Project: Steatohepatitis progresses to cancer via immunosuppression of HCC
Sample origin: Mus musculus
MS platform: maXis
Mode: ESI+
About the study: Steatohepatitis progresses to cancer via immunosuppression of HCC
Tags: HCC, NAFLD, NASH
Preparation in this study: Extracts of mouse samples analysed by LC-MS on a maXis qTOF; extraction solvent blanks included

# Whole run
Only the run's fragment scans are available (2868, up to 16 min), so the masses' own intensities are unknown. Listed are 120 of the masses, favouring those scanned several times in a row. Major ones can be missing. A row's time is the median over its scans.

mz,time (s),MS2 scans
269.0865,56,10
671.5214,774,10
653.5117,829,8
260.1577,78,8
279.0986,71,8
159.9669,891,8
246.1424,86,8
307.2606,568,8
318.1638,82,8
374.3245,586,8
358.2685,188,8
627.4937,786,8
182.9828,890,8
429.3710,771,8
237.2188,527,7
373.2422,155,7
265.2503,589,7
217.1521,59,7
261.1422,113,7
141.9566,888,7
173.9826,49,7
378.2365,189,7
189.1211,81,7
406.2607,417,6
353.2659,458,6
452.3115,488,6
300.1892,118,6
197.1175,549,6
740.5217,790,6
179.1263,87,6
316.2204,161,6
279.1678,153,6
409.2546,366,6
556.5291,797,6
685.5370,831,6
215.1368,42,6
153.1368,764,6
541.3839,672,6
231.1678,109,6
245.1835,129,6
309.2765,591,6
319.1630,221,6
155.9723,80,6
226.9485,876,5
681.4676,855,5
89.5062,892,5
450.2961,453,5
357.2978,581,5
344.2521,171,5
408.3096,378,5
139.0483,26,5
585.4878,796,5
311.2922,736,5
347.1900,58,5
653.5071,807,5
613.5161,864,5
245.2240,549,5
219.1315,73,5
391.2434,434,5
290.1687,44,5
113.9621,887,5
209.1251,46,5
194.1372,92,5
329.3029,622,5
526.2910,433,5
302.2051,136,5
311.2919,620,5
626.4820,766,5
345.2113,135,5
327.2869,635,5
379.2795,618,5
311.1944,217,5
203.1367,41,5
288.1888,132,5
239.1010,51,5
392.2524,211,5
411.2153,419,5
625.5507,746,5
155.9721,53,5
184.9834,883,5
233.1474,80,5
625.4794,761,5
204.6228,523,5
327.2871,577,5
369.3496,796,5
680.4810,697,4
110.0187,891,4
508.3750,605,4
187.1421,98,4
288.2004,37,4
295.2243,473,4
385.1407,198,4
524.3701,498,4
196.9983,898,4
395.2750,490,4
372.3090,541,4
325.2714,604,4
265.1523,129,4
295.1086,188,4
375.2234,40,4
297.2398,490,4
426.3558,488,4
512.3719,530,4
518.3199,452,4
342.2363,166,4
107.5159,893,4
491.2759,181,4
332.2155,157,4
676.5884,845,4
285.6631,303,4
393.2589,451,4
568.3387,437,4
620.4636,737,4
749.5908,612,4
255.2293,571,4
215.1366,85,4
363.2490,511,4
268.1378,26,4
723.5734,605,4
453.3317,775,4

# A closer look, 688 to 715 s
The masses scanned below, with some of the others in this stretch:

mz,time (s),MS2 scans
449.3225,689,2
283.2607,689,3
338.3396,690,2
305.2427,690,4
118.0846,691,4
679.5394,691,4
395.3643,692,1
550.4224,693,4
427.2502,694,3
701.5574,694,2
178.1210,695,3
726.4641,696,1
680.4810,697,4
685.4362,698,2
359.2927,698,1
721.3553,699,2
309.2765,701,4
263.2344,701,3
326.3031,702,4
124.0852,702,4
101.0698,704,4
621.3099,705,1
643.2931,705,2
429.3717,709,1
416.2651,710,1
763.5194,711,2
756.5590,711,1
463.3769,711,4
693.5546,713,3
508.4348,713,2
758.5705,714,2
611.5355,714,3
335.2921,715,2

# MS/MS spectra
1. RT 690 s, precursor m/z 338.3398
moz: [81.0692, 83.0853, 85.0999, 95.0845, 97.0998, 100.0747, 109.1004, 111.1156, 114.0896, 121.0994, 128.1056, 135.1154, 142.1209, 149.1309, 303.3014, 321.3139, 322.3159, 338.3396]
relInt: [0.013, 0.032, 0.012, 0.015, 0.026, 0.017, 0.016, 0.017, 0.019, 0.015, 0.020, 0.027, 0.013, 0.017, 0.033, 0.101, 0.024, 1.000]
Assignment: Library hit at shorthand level: FA 22:1 amide | C22H43NO | [M+H]+.
Fragment ions: 81.0692: C6H9+; 83.0853: C6H11+; 85.0999: C6H13+; 95.0845: C7H11+; 97.0998: C7H13+; 100.0747: C5H10NO+; 109.1004: C8H13+; 111.1156: C8H15+; 114.0896: C6H12NO+; 121.0994: C9H13+; 128.1056: C7H14NO+; 135.1154: C10H15+; 142.1209: C8H16NO+; 149.1309: C11H17+; 321.3139: C22H41O+; 338.3396: precursor

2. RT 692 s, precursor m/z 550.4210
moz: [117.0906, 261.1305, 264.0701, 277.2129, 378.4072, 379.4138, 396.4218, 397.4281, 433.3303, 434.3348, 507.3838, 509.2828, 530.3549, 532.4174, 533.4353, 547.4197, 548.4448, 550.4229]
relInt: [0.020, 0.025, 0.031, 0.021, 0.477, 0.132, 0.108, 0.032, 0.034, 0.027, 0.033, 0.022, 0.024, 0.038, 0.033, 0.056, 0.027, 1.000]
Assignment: Best ion formula, uncertain: C29H61NO6P+.
Fragment ions: 117.0906: C6H13O2+; 277.2129: C18H29O2+; 378.4072: C26H52N+; 434.3348: C23H49NO4P+; 550.4229: precursor

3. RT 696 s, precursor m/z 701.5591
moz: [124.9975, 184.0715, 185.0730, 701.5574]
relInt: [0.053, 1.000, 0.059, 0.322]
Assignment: Level 3: SM 34:2;O2 | C39H77N2O6P | [M+H]+. Only the total of carbons and double bonds is known.
Fragment ions: 184.0715: C5H15NO4P+; 701.5574: precursor

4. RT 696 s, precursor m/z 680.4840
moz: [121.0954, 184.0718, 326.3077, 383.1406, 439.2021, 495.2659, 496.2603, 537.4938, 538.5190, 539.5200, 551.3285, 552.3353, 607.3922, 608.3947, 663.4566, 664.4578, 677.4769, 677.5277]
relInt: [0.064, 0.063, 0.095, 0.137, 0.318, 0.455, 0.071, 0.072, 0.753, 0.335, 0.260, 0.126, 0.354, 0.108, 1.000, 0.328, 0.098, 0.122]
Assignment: Best ion formula, uncertain: C42H67NO4P+.

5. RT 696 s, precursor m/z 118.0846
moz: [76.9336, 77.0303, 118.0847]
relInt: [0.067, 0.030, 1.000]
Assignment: Best ion formula, uncertain: C5H12NO2+. This scan alone may not settle the call.

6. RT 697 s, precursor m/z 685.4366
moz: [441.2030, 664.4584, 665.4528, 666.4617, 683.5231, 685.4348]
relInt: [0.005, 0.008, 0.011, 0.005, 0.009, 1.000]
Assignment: Best ion formula, uncertain: C42H63NaO4P+. This ion alone may not settle the call.

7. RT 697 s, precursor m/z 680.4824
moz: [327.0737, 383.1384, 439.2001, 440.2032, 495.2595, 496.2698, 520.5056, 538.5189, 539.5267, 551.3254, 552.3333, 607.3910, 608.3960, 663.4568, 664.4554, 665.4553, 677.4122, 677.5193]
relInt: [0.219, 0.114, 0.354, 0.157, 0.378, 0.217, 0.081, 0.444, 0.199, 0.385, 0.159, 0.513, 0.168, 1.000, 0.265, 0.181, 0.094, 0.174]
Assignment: Best ion formula, uncertain: C42H67NO4P+.
Fragment ions: 327.0737: C18H16O4P+; 383.1384: C22H24O4P+; 439.2001: C26H32O4P+; 495.2595: C30H40O4P+; 551.3254: C34H48O4P+; 607.3910: C38H56O4P+

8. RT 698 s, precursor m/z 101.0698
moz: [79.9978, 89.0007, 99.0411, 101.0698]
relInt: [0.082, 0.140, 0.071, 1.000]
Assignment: Best ion formula, uncertain: C4H9N2O+.

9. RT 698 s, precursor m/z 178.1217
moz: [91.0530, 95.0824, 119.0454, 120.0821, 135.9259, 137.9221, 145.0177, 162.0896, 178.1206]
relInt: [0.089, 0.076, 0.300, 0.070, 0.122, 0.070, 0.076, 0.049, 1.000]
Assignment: Ion formula C11H16NO+; adduct and structure open. This scan alone may not settle the call.

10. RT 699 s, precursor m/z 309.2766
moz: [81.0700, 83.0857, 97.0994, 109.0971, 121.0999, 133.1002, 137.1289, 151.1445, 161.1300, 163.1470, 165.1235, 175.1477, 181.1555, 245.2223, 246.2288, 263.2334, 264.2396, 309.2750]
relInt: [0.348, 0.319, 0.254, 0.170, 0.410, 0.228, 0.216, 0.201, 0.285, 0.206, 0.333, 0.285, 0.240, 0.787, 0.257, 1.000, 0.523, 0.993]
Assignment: Ion formula C20H37O2+; adduct and structure open. May be an in-source fragment.
Fragment ions: 81.0700: C6H9+; 83.0857: C6H11+; 97.0994: C7H13+; 121.0999: C9H13+; 133.1002: C10H13+; 161.1300: C12H17+; 163.1470: C12H19+; 181.1555: C12H21O+; 245.2223: C18H29+; 263.2334: C18H31O+; 309.2750: precursor

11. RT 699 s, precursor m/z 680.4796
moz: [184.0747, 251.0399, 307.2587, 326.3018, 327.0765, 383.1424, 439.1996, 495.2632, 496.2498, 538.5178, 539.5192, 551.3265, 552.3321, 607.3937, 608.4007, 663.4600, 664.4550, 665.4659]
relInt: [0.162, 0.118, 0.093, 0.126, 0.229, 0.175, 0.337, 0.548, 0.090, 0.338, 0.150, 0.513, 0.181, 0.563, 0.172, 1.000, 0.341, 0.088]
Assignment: Best ion formula, uncertain: C42H67NO4P+. This scan alone may not settle the call.

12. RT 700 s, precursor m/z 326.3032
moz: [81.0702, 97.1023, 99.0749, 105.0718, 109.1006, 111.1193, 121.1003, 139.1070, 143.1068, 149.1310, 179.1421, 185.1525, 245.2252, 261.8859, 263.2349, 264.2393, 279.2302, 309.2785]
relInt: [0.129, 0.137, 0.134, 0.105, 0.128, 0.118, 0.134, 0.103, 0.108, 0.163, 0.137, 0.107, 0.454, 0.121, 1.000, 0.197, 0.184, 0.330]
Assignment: Ion C20H40NO2+, likely [M+NH4]+ of C20H36O2; structure open.
Fragment ions: 81.0702: C6H9+; 109.1006: C8H13+; 121.1003: C9H13+; 143.1068: C8H15O2+; 149.1310: C11H17+; 179.1421: C12H19O+; 185.1525: C11H21O2+; 245.2252: C18H29+; 263.2349: C18H31O+; 309.2785: C20H37O2+

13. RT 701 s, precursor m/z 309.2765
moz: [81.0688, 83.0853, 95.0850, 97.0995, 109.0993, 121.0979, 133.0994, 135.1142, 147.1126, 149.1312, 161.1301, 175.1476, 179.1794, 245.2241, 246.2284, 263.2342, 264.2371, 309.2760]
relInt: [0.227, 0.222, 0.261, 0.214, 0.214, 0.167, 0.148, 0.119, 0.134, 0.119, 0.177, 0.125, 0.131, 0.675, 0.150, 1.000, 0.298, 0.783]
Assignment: Elutes with scan 12, and together they fit one molecule, C20H36O2, as [M+NH4]+ there and [M+H]+ here. So this ion is probably C20H37O2+.
Fragment ions: 81.0688: C6H9+; 83.0853: C6H11+; 95.0850: C7H11+; 97.0995: C7H13+; 109.0993: C8H13+; 133.0994: C10H13+; 135.1142: C10H15+; 149.1312: C11H17+; 161.1301: C12H17+; 179.1794: C13H23+; 245.2241: C18H29+; 263.2342: C18H31O+; 309.2760: precursor

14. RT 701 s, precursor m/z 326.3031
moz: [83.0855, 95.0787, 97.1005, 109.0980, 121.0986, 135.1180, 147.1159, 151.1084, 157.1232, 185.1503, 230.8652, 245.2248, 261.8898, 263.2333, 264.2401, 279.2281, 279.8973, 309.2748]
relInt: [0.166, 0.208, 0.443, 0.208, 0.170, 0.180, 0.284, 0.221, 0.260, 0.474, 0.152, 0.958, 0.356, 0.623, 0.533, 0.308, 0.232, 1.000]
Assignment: Ion formula C20H40NO2+; adduct and structure open.
Fragment ions: 83.0855: C6H11+; 97.1005: C7H13+; 121.0986: C9H13+; 147.1159: C11H15+; 185.1503: C11H21O2+; 245.2248: C18H29+; 263.2333: C18H31O+; 309.2748: C20H37O2+

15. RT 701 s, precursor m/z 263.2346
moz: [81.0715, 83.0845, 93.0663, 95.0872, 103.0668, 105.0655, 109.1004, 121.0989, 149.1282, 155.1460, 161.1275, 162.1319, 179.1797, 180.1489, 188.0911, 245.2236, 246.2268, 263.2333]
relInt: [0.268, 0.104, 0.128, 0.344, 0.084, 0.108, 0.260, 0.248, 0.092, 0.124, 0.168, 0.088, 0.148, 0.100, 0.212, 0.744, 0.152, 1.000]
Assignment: Ion formula C18H31O+; adduct and structure open.

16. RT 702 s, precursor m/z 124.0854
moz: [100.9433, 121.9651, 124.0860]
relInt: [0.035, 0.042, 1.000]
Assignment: Best ion formula, uncertain: C6H10N3+.

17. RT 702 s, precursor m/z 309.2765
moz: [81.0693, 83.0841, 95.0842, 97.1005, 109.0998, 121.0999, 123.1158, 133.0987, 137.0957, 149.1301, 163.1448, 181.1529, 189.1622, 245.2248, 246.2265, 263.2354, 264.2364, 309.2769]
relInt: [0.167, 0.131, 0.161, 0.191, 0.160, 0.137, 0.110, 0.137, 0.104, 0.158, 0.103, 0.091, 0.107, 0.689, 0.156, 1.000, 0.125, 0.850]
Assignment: Appears at about the same time as scan 12, and together they fit one molecule, C20H36O2, as [M+NH4]+ there and [M+H]+ here. So this ion is probably C20H37O2+.
Fragment ions: 81.0693: C6H9+; 83.0841: C6H11+; 95.0842: C7H11+; 97.1005: C7H13+; 109.0998: C8H13+; 121.0999: C9H13+; 123.1158: C9H15+; 133.0987: C10H13+; 137.0957: C9H13O+; 149.1301: C11H17+; 245.2248: C18H29+; 263.2354: C18H31O+; 309.2769: precursor

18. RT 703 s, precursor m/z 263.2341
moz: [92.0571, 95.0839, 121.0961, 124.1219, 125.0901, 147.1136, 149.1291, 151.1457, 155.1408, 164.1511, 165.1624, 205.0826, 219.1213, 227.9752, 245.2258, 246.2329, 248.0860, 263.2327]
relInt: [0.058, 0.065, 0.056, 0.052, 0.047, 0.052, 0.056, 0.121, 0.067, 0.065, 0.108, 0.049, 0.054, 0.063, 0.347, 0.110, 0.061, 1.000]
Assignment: Ion formula C18H31O+; adduct and structure open.
Fragment ions: 95.0839: C7H11+; 151.1457: C11H19+; 155.1408: C10H19O+; 165.1624: C12H21+; 245.2258: C18H29+; 263.2327: precursor

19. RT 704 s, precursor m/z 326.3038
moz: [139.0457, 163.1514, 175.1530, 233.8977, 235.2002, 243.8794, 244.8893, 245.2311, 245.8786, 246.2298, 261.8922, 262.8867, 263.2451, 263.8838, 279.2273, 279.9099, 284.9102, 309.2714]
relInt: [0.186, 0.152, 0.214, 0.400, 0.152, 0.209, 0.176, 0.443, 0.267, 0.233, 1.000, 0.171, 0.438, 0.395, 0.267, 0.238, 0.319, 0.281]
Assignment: Best ion formula, uncertain: C20H40NO2+. Much of the strong signal is not assigned to this ion.

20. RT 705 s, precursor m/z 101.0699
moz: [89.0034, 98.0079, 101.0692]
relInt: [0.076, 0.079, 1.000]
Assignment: Best ion formula, uncertain: C4H9N2O+. This scan alone may not settle the call.

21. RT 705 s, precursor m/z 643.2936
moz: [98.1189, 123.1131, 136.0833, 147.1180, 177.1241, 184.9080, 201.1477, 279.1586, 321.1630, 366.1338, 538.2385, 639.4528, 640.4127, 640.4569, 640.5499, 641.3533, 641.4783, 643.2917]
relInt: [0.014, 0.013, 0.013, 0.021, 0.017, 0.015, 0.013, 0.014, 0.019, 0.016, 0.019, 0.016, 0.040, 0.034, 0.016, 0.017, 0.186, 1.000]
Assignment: Best ion formula, uncertain: C33H50NaO7P2+. This ion alone may not settle the call.

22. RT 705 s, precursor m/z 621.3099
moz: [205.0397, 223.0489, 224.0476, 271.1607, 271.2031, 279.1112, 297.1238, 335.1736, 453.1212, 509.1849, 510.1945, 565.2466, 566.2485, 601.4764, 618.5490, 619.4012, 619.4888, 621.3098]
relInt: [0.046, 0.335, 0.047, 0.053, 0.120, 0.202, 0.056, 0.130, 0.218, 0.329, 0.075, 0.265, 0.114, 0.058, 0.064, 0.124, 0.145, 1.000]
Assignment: Ion C33H51O7P2+, likely [M+H]+ of C33H50O7P2; structure open. This scan alone may not settle the call.
Fragment ions: 271.2031: C19H27O+; 453.1212: C21H27O7P2+; 509.1849: C25H35O7P2+; 565.2466: C29H43O7P2+; 621.3098: precursor

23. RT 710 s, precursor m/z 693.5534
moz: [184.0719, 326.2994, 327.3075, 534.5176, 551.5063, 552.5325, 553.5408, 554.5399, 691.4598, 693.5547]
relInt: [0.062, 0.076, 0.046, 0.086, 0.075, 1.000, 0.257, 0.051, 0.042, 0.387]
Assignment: Ion formula C37H78N2O7P+; adduct and structure open.
Fragment ions: 184.0719: C5H15NO4P+; 326.2994: C20H40NO2+; 534.5176: C35H68NO2+; 552.5325: C35H70NO3+; 693.5547: precursor

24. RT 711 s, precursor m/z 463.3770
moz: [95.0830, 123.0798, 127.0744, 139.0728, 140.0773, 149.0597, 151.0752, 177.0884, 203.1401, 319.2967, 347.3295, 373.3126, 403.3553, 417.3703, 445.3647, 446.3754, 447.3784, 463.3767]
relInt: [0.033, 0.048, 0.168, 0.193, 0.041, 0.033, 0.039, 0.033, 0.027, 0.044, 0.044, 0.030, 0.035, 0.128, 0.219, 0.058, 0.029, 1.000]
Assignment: Ion formula C29H51O4+; adduct and structure open. This scan alone may not settle the call.
Fragment ions: 95.0830: C7H11+; 123.0798: C8H11O+; 127.0744: C7H11O2+; 139.0728: C8H11O2+; 149.0597: C9H9O2+; 151.0752: C9H11O2+; 177.0884: C11H13O2+; 203.1401: C14H19O+; 319.2967: C22H39O+; 347.3295: C24H43O+; 403.3553: C27H47O2+; 417.3703: C28H49O2+; 445.3647: C29H49O3+; 463.3767: precursor

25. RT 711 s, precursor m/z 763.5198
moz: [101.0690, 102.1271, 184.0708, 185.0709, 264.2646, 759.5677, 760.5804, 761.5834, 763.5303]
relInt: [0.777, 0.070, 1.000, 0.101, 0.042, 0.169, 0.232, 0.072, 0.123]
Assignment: Small ions: 102.1271 C6H16N+, 101.0690 C4H9N2O+.

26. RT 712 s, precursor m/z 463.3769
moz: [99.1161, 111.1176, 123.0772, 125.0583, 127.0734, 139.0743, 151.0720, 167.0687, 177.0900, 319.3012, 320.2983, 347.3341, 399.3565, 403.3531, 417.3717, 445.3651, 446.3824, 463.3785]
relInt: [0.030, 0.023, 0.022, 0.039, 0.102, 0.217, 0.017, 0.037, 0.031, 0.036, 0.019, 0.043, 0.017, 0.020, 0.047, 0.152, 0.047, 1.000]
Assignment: Ion formula C29H51O4+; adduct and structure open.
Fragment ions: 99.1161: C7H15+; 125.0583: C7H9O2+; 127.0734: C7H11O2+; 139.0743: C8H11O2+; 167.0687: C9H11O3+; 177.0900: C11H13O2+; 399.3565: C28H47O+; 403.3531: C27H47O2+; 417.3717: C28H49O2+; 445.3651: C29H49O3+; 463.3785: precursor

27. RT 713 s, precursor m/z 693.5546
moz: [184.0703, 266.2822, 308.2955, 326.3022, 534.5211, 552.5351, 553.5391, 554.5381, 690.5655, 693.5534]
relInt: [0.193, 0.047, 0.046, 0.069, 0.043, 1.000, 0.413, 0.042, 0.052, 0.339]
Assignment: Best ion formula, uncertain: C37H78N2O7P+.
Fragment ions: 184.0703: C5H15NO4P+; 266.2822: C18H36N+; 326.3022: C20H40NO2+; 534.5211: C35H68NO2+; 693.5534: precursor

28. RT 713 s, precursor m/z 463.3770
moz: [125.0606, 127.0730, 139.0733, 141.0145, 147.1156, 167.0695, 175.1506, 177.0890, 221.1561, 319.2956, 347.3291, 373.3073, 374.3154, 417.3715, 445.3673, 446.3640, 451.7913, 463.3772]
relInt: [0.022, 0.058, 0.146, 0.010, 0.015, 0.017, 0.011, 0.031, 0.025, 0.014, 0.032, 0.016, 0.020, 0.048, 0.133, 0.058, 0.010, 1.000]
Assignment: Best ion formula, uncertain: C29H51O4+.
Fragment ions: 127.0730: C7H11O2+; 139.0733: C8H11O2+; 147.1156: C11H15+; 167.0695: C9H11O3+; 177.0890: C11H13O2+; 319.2956: C22H39O+; 347.3291: C24H43O+; 373.3073: C25H41O2+; 417.3715: C28H49O2+; 445.3673: C29H49O3+; 463.3772: precursor

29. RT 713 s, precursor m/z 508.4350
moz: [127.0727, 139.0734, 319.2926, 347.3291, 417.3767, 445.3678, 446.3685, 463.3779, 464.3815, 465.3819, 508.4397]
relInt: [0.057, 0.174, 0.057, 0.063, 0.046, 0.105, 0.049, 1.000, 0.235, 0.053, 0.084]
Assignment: Formula candidates: C31H58NO4+ 0.59. Assuming C31H58NO4+: peaks explained: 463.3779 C29H51O4+, 347.3291 C24H43O+, 139.0734 C8H11O2+, 127.0727 C7H11O2+. Precursor loses C2H7N to 463.3779.

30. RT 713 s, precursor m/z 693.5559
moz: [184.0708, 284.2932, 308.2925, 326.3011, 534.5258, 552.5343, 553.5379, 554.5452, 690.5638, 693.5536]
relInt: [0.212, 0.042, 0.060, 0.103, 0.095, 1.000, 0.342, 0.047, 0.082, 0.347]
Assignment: Best ion formula, uncertain: C37H78N2O7P+.
Fragment ions: 184.0708: C5H15NO4P+; 284.2932: C18H38NO+; 308.2925: C20H38NO+; 326.3011: C20H40NO2+; 554.5452: C35H72NO3+; 693.5536: precursor

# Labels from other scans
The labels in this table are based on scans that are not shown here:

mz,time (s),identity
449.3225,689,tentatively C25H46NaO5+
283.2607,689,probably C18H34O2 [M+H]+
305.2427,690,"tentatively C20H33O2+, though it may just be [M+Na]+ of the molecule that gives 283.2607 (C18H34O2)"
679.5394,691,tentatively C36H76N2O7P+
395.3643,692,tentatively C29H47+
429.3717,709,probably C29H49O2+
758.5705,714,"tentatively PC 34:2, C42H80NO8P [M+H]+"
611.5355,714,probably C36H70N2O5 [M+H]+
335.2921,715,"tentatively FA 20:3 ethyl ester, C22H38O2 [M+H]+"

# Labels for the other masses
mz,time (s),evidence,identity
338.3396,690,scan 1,"putatively FA 22:1 amide, C22H43NO [M+H]+, usually a lab contaminant"
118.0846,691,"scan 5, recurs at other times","tentatively C5H12NO2+ (perhaps background, or a peak's tail)"
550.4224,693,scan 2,tentatively C29H61NO6P+
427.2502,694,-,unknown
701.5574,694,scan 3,"SM 34:2;O2, C39H77N2O6P [M+H]+"
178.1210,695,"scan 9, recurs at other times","probably C11H16NO+ (perhaps background, or a peak's tail)"
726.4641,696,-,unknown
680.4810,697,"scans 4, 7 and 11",tentatively C42H67NO4P+
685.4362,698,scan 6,tentatively C42H63NaO4P+
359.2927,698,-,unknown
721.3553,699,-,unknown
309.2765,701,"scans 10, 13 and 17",probably C20H36O2 [M+H]+
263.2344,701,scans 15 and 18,probably C18H31O+
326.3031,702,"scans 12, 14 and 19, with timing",probably [M+NH4]+ of the molecule that gives 309.2765 (C20H36O2)
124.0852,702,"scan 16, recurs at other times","tentatively C6H10N3+ (perhaps background, or a peak's tail)"
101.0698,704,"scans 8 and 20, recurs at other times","tentatively C4H9N2O+ (perhaps background, or a peak's tail)"
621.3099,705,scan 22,probably C33H50O7P2 [M+H]+
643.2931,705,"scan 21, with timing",probably [M+Na]+ of the molecule that gives 621.3099 (C33H50O7P2)
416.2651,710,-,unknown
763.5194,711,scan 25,unknown
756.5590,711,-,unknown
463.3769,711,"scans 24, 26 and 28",probably C29H51O4+
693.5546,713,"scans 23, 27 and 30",C37H78N2O7P+
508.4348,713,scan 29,unknown

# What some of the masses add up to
- At 701 s, 2 masses probably come from one molecule, C20H36O2: 309.2765 [M+H]+ and 326.3031 [M+NH4]+.
- At 705 s, 2 masses probably come from one molecule, C33H50O7P2: 621.3099 [M+H]+ and 643.2931 [M+Na]+.